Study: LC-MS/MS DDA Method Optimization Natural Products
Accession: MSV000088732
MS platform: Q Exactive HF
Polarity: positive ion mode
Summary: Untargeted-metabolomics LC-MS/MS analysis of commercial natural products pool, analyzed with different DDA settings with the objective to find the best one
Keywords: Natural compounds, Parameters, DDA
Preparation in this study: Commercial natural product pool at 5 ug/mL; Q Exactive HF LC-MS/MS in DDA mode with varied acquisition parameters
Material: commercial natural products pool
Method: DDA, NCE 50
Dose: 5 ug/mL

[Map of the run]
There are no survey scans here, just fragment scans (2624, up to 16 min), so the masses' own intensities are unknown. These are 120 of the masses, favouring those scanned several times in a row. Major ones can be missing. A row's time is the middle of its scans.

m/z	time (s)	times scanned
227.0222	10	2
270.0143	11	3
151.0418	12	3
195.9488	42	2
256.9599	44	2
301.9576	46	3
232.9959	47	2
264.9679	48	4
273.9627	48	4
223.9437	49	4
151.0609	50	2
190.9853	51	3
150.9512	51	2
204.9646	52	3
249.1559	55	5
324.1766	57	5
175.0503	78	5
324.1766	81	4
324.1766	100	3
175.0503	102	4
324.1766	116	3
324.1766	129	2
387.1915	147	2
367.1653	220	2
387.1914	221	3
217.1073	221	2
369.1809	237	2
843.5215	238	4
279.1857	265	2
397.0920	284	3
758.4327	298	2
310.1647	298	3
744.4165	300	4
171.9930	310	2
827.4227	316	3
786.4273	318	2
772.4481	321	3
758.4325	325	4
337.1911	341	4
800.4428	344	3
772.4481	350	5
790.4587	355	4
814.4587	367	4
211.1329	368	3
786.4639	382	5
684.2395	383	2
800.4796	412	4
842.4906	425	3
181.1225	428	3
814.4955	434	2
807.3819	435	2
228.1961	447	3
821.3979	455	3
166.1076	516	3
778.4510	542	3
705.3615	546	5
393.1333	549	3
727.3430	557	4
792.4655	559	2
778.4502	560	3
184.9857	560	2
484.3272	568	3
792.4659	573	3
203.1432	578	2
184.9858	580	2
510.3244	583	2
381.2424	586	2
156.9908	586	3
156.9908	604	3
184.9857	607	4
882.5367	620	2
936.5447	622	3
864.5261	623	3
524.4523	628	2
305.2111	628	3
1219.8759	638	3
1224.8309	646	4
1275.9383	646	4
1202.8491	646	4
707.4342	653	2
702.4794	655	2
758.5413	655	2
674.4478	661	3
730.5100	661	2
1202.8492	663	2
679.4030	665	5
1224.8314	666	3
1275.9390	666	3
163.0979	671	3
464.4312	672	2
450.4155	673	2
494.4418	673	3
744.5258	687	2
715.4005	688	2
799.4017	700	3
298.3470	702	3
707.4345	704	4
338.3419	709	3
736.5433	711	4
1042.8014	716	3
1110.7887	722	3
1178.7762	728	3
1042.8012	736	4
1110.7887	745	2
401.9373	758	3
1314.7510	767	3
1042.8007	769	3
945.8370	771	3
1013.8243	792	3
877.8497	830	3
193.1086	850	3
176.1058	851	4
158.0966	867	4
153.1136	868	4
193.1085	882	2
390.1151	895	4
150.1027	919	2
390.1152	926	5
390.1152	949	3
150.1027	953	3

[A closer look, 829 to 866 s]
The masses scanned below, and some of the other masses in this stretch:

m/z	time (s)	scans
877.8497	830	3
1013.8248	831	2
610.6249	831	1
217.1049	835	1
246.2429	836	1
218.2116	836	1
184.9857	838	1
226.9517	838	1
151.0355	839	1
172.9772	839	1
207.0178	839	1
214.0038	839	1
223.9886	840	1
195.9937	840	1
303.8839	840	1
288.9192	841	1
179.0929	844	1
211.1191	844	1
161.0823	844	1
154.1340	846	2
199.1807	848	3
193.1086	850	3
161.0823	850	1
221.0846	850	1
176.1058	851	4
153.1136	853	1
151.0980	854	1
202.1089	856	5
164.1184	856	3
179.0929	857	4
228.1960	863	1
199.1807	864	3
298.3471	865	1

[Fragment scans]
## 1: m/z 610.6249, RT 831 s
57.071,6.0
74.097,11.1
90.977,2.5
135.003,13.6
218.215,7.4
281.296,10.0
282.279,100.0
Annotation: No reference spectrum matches. Formula candidates: C38H80N3O2+ 0.24.

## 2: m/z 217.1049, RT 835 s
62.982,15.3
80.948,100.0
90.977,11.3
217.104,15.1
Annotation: Reads as inorganic or metal-containing ion. This scan alone may not settle the call.

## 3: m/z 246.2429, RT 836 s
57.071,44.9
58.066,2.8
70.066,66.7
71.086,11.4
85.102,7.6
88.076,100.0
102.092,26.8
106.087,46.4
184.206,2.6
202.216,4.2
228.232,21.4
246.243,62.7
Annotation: Composition C14H32NO2+; not identified further.
Fragment ions:
246.243 C14H32NO2+ (precursor)
228.232 C14H30NO+ loss of H2O
202.216 C12H28NO+ loss of C2H4O
85.102 C6H13+
71.086 C5H11+
57.071 C4H9+

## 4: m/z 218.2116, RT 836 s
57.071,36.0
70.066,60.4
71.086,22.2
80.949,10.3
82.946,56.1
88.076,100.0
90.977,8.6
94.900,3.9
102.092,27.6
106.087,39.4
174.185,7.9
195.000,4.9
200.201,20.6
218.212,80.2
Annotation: Tentatively 2-[2-hydroxyethyl(octyl)amino]ethanol, CCCCCCCCN(CCO)CCO (C12H27NO2, [M+H]+).
Ranked candidates:
2-[2-hydroxyethyl(octyl)amino]ethanol, CCCCCCCCN(CCO)CCO as [M+H]+ (0.58)
Dodecanoic acid, CCCCCCCCCCCC(=O)O as [M+NH4]+ (0.07)
other (0.35)
Fragment ions:
218.212 C12H28NO2+ (precursor)
200.201 C12H26NO+ loss of H2O
174.185 C10H24NO+ loss of C2H4O
106.087 C4H12NO2+
102.092 C5H12NO+
88.076 C4H10NO+
71.086 C5H11+
70.066 C4H8N+
57.071 C4H9+

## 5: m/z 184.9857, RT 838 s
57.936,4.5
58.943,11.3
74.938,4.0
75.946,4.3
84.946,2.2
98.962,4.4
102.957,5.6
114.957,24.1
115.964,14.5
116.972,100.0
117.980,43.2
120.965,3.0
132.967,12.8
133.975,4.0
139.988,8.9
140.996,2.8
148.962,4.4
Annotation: Reads as inorganic or metal-containing ion.

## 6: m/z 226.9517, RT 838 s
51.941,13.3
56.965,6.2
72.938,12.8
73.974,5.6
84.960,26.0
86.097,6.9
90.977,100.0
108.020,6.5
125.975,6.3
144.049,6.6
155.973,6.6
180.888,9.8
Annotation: Reads as salt cluster ion.

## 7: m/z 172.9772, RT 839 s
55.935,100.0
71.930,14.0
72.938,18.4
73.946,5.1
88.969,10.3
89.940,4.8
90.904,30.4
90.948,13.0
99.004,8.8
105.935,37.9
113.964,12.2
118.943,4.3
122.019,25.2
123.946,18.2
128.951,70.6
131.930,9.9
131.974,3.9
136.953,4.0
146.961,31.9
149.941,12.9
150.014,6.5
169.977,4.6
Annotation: Reads as inorganic or metal-containing ion.

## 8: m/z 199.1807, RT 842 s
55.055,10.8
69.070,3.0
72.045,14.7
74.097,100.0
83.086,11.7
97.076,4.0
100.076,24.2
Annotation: C11H23N2O+; most likely C11H22N2O as [M+H]+. No structure assigned.
Ranked candidates for C11H22N2O [M+H]+:
3-cyclohexyl-1,1-diethylurea, CCN(CC)C(=O)NC1CCCCC1 (0.20)
other (0.80)
Fragment ions:
100.076 C5H10NO+ loss of C6H13N
83.086 C6H11+
74.097 C4H12N+
72.045 C3H6NO+
55.055 C4H7+

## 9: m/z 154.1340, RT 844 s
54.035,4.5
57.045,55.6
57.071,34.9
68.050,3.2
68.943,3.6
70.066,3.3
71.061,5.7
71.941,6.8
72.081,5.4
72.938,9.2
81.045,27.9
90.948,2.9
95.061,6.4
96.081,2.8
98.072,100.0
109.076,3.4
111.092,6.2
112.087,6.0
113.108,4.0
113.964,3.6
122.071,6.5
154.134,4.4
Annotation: C8H16N3+; most likely C8H15N3 as [M+H]+. No structure assigned.
Fragment ions:
154.134 C8H16N3+ (precursor)
112.087 C5H10N3+ loss of C3H6
111.092 C6H11N2+ loss of C2H5N
98.072 C4H8N3+ loss of C4H8
95.061 C5H7N2+ loss of C3H9N
81.045 C4H5N2+ loss of C4H11N
72.081 C4H10N+ loss of C4H6N2
71.061 C3H7N2+ loss of C5H9N
57.071 C4H9+ loss of C4H7N3
57.045 C2H5N2+ loss of C6H11N
54.035 C3H4N+

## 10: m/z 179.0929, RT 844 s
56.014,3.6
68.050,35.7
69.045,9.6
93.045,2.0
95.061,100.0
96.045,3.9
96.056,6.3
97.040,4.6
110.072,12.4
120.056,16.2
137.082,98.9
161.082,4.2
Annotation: Composition C8H11N4O+; not identified further.
Fragment ions:
161.082 C8H9N4+ loss of H2O
137.082 C6H9N4+ loss of C2H2O
120.056 C6H6N3+ loss of C2H5NO
110.072 C5H8N3+ loss of C3H3NO
97.040 C4H5N2O+ loss of C4H6N2
96.056 C4H6N3+ loss of C4H5NO
95.061 C5H7N2+ loss of C3H4N2O
69.045 C3H5N2+
68.050 C4H6N+

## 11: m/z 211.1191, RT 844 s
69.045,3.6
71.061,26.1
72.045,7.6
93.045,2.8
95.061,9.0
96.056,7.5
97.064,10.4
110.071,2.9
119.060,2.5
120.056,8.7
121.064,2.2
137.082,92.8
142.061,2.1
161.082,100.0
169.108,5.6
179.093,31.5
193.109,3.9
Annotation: Composition C9H15N4O2+; not identified further.
Fragment ions:
179.093 C8H11N4O+ loss of CH4O
169.108 C7H13N4O+ loss of C2H2O
161.082 C8H9N4+
137.082 C6H9N4+ loss of C3H6O2
120.056 C6H6N3+ loss of C3H9NO2
96.056 C4H6N3+
95.061 C5H7N2+
72.045 C3H6NO+
71.061 C3H7N2+

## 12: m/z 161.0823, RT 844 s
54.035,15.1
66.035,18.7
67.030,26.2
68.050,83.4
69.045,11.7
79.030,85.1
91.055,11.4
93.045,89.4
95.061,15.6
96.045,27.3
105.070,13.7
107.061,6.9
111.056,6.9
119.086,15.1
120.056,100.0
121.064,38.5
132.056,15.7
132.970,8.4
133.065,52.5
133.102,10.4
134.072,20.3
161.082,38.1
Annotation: Composition C8H9N4+; not identified further.
Fragment ions:
161.082 C8H9N4+ (precursor)
134.072 C7H8N3+ loss of HCN
132.056 C7H6N3+ loss of CH3N
121.064 C6H7N3+•
120.056 C6H6N3+ loss of C2H3N
107.061 C6H7N2+ loss of C2H2N2
95.061 C5H7N2+ loss of C3H2N2
93.045 C5H5N2+ loss of C3H4N2
79.030 C4H3N2+ loss of C4H6N2
69.045 C3H5N2+ loss of C5H4N2
68.050 C4H6N+ loss of C4H3N3
67.030 C3H3N2+ loss of C5H6N2
66.035 C4H4N+ loss of C4H5N3
54.035 C3H4N+

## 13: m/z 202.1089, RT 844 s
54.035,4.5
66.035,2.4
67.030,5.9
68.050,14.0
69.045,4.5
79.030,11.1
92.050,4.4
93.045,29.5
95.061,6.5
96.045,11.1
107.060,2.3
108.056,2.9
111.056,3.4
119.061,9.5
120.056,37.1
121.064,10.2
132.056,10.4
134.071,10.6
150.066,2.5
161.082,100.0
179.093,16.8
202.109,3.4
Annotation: Composition C10H12N5+; not identified further.
Fragment ions:
202.109 C10H12N5+ (precursor)
161.082 C8H9N4+ loss of C2H3N
134.071 C7H8N3+ loss of C3H4N2
132.056 C7H6N3+ loss of C3H6N2
121.064 C6H7N3+•
120.056 C6H6N3+ loss of C4H6N2
119.061 C7H7N2+ loss of C3H5N3
95.061 C5H7N2+
93.045 C5H5N2+
92.050 C6H6N+
79.030 C4H3N2+
69.045 C3H5N2+
68.050 C4H6N+
67.030 C3H3N2+
54.035 C3H4N+

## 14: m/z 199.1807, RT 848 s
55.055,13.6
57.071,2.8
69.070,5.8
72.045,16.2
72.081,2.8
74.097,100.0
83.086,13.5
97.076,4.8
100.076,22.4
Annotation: C11H23N2O+; most likely C11H22N2O as [M+H]+. No structure assigned.
Ranked candidates for C11H22N2O [M+H]+:
3-cyclohexyl-1,1-diethylurea, CCN(CC)C(=O)NC1CCCCC1 (0.20)
other (0.80)
Fragment ions:
100.076 C5H10NO+ loss of C6H13N
97.076 C5H9N2+
83.086 C6H11+
74.097 C4H12N+
72.045 C3H6NO+
69.070 C5H9+
55.055 C4H7+

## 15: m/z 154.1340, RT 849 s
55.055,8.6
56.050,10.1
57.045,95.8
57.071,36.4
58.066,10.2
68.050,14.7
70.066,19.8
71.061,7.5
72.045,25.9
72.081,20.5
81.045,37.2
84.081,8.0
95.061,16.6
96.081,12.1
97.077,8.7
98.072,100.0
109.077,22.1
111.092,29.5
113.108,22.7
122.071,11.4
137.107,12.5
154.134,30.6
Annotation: Composition C8H16N3+; not identified further.
Fragment ions:
154.134 C8H16N3+ (precursor)
137.107 C8H13N2+ loss of NH3
113.108 C6H13N2+ loss of C2H3N
111.092 C6H11N2+ loss of C2H5N
109.077 C6H9N2+ loss of C2H7N
98.072 C4H8N3+ loss of C4H8
97.077 C5H9N2+ loss of C3H7N
96.081 C6H10N+ loss of C2H6N2
95.061 C5H7N2+ loss of C3H9N
84.081 C5H10N+ loss of C3H6N2
81.045 C4H5N2+ loss of C4H11N
72.081 C4H10N+ loss of C4H6N2
71.061 C3H7N2+ loss of C5H9N
70.066 C4H8N+ loss of C4H8N2
68.050 C4H6N+ loss of C4H10N2
58.066 C3H8N+ loss of C5H8N2
57.071 C4H9+ loss of C4H7N3
57.045 C2H5N2+ loss of C6H11N
56.050 C3H6N+ loss of C5H10N2
55.055 C4H7+ loss of C4H9N3

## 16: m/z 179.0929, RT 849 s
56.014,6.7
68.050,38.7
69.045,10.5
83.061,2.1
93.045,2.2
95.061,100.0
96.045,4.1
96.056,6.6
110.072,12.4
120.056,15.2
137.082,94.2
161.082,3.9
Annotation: C8H11N4O+; most likely C8H10N4O as [M+H]+. No structure assigned.
Fragment ions:
137.082 C6H9N4+ loss of C2H2O
120.056 C6H6N3+ loss of C2H5NO
110.072 C5H8N3+ loss of C3H3NO
96.056 C4H6N3+ loss of C4H5NO
96.045 C5H6NO+ loss of C3H5N3
95.061 C5H7N2+ loss of C3H4N2O
69.045 C3H5N2+
68.050 C4H6N+
56.014 C2H2NO+

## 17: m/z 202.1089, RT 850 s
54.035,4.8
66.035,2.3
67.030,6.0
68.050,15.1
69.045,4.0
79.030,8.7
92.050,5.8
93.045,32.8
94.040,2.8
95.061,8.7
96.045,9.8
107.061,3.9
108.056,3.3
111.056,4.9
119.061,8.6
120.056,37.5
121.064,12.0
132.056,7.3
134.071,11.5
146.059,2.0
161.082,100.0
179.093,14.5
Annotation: Composition C10H12N5+; not identified further.
Fragment ions:
161.082 C8H9N4+ loss of C2H3N
134.071 C7H8N3+ loss of C3H4N2
132.056 C7H6N3+ loss of C3H6N2
121.064 C6H7N3+•
120.056 C6H6N3+ loss of C4H6N2
119.061 C7H7N2+ loss of C3H5N3
95.061 C5H7N2+
93.045 C5H5N2+
92.050 C6H6N+
79.030 C4H3N2+
68.050 C4H6N+
67.030 C3H3N2+
54.035 C3H4N+

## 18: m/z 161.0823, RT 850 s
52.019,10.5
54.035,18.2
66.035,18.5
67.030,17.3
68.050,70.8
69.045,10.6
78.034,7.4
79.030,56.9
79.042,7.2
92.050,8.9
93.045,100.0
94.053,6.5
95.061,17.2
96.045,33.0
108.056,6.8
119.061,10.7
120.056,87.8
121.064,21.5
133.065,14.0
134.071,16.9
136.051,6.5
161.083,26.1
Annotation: Composition C8H9N4+; not identified further.
Fragment ions:
161.083 C8H9N4+ (precursor)
134.071 C7H8N3+ loss of HCN
121.064 C6H7N3+•
120.056 C6H6N3+ loss of C2H3N
119.061 C7H7N2+ loss of CH2N2
108.056 C5H6N3+ loss of C3H3N
95.061 C5H7N2+ loss of C3H2N2
93.045 C5H5N2+ loss of C3H4N2
92.050 C6H6N+ loss of C2H3N3
79.030 C4H3N2+ loss of C4H6N2
78.034 C5H4N+ loss of C3H5N3
69.045 C3H5N2+ loss of C5H4N2
68.050 C4H6N+ loss of C4H3N3
67.030 C3H3N2+ loss of C5H6N2
66.035 C4H4N+ loss of C4H5N3
54.035 C3H4N+
52.019 C3H2N+

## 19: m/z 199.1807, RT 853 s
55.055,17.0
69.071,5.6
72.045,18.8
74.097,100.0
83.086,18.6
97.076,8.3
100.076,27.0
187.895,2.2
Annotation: C11H23N2O+; most likely C11H22N2O as [M+H]+. No structure assigned.
Ranked candidates for C11H22N2O [M+H]+:
3-cyclohexyl-1,1-diethylurea, CCN(CC)C(=O)NC1CCCCC1 (0.20)
other (0.80)
Fragment ions:
100.076 C5H10NO+ loss of C6H13N
97.076 C5H9N2+
83.086 C6H11+
74.097 C4H12N+
72.045 C3H6NO+
69.071 C5H9+
55.055 C4H7+

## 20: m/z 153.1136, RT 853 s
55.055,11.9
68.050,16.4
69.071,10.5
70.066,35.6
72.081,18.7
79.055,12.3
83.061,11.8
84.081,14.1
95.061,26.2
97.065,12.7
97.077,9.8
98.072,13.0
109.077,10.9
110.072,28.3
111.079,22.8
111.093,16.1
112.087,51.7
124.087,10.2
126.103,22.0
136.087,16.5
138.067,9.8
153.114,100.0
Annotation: Composition C7H13N4+; not identified further.
Fragment ions:
153.114 C7H13N4+ (precursor)
136.087 C7H10N3+ loss of NH3
126.103 C6H12N3+ loss of HCN
124.087 C6H10N3+ loss of CH3N
112.087 C5H10N3+ loss of C2H3N
111.093 C6H11N2+ loss of CH2N2
110.072 C5H8N3+ loss of C2H5N
109.077 C6H9N2+ loss of CH4N2
98.072 C4H8N3+ loss of C3H5N
97.077 C5H9N2+ loss of C2H4N2
95.061 C5H7N2+ loss of C2H6N2
84.081 C5H10N+ loss of C2H3N3
83.061 C4H7N2+ loss of C3H6N2
72.081 C4H10N+ loss of C3H3N3
70.066 C4H8N+ loss of C3H5N3
69.071 C5H9+ loss of C2H4N4
68.050 C4H6N+ loss of C3H7N3
55.055 C4H7+ loss of C3H6N4

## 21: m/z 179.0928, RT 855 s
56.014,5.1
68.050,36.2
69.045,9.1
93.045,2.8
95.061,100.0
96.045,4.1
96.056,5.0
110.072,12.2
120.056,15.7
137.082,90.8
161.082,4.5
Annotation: C8H11N4O+; most likely C8H10N4O as [M+H]+. No structure assigned.
Fragment ions:
161.082 C8H9N4+ loss of H2O
137.082 C6H9N4+ loss of C2H2O
120.056 C6H6N3+ loss of C2H5NO
110.072 C5H8N3+ loss of C3H3NO
96.056 C4H6N3+ loss of C4H5NO
96.045 C5H6NO+ loss of C3H5N3
95.061 C5H7N2+ loss of C3H4N2O
69.045 C3H5N2+
68.050 C4H6N+
56.014 C2H2NO+

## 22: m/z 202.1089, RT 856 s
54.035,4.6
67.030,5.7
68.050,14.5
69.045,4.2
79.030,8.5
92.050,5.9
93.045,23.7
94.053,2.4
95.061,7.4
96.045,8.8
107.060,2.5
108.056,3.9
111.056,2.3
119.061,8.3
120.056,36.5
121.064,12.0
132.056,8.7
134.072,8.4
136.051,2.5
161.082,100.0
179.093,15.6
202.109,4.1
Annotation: Composition C10H12N5+; not identified further.
Fragment ions:
202.109 C10H12N5+ (precursor)
161.082 C8H9N4+ loss of C2H3N
134.072 C7H8N3+ loss of C3H4N2
132.056 C7H6N3+ loss of C3H6N2
121.064 C6H7N3+•
120.056 C6H6N3+ loss of C4H6N2
119.061 C7H7N2+ loss of C3H5N3
95.061 C5H7N2+
93.045 C5H5N2+
92.050 C6H6N+
79.030 C4H3N2+
69.045 C3H5N2+
68.050 C4H6N+
67.030 C3H3N2+
54.035 C3H4N+

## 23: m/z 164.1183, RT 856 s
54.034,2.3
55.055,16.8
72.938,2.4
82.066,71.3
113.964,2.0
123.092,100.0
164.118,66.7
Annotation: Composition C9H14N3+; not identified further.
Fragment ions:
164.118 C9H14N3+ (precursor)
123.092 C7H11N2+ loss of C2H3N
82.066 C5H8N+ loss of C4H6N2
55.055 C4H7+

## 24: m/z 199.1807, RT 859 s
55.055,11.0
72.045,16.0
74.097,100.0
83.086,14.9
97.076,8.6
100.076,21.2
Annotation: C11H23N2O+; most likely C11H22N2O as [M+H]+. No structure assigned.
Ranked candidates for C11H22N2O [M+H]+:
3-cyclohexyl-1,1-diethylurea, CCN(CC)C(=O)NC1CCCCC1 (0.20)
other (0.80)
Fragment ions:
100.076 C5H10NO+ loss of C6H13N
97.076 C5H9N2+
83.086 C6H11+
74.097 C4H12N+
72.045 C3H6NO+
55.055 C4H7+

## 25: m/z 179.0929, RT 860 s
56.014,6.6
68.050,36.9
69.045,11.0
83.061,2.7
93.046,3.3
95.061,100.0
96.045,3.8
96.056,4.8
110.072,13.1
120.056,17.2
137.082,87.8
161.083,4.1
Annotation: C8H11N4O+; most likely C8H10N4O as [M+H]+. No structure assigned.
Fragment ions:
161.083 C8H9N4+ loss of H2O
137.082 C6H9N4+ loss of C2H2O
120.056 C6H6N3+ loss of C2H5NO
110.072 C5H8N3+ loss of C3H3NO
96.056 C4H6N3+ loss of C4H5NO
95.061 C5H7N2+ loss of C3H4N2O
69.045 C3H5N2+
68.050 C4H6N+
56.014 C2H2NO+

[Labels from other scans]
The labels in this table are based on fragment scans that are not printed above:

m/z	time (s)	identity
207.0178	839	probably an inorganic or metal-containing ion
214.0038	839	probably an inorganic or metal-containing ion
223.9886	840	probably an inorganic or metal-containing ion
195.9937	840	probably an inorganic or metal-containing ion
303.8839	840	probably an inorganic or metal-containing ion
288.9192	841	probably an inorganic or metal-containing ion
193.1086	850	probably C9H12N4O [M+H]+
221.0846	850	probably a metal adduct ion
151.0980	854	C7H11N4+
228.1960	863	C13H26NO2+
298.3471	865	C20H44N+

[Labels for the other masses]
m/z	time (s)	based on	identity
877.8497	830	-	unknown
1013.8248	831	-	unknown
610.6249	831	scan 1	unknown
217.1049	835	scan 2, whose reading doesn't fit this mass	unknown
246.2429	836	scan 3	C14H32NO2+
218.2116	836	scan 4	tentatively 2-[2-hydroxyethyl(octyl)amino]ethanol, C12H27NO2 [M+H]+, usually a lab contaminant
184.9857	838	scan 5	probably an inorganic or metal-containing ion
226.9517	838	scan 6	probably a salt cluster ion
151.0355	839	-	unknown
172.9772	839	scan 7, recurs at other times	probably an inorganic or metal-containing ion (perhaps background, or a peak's tail)
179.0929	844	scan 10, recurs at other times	C8H11N4O+ (perhaps background, or a peak's tail)
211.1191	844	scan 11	C9H15N4O2+
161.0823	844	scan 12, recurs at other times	C8H9N4+ (perhaps background, or a peak's tail)
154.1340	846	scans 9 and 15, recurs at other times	probably C8H15N3 [M+H]+ (perhaps background, or a peak's tail)
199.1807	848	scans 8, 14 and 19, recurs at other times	probably C11H22N2O [M+H]+ (perhaps background, or a peak's tail)
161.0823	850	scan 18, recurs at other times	C8H9N4+ (perhaps background, or a peak's tail)
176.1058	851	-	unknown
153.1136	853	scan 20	C7H13N4+
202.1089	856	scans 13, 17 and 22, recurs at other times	C10H12N5+ (perhaps background, or a peak's tail)
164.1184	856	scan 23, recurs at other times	C9H14N3+ (perhaps background, or a peak's tail)
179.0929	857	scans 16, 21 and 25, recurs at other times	probably C8H10N4O [M+H]+ (perhaps background, or a peak's tail)
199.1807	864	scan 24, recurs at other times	probably C11H22N2O [M+H]+ (perhaps background, or a peak's tail)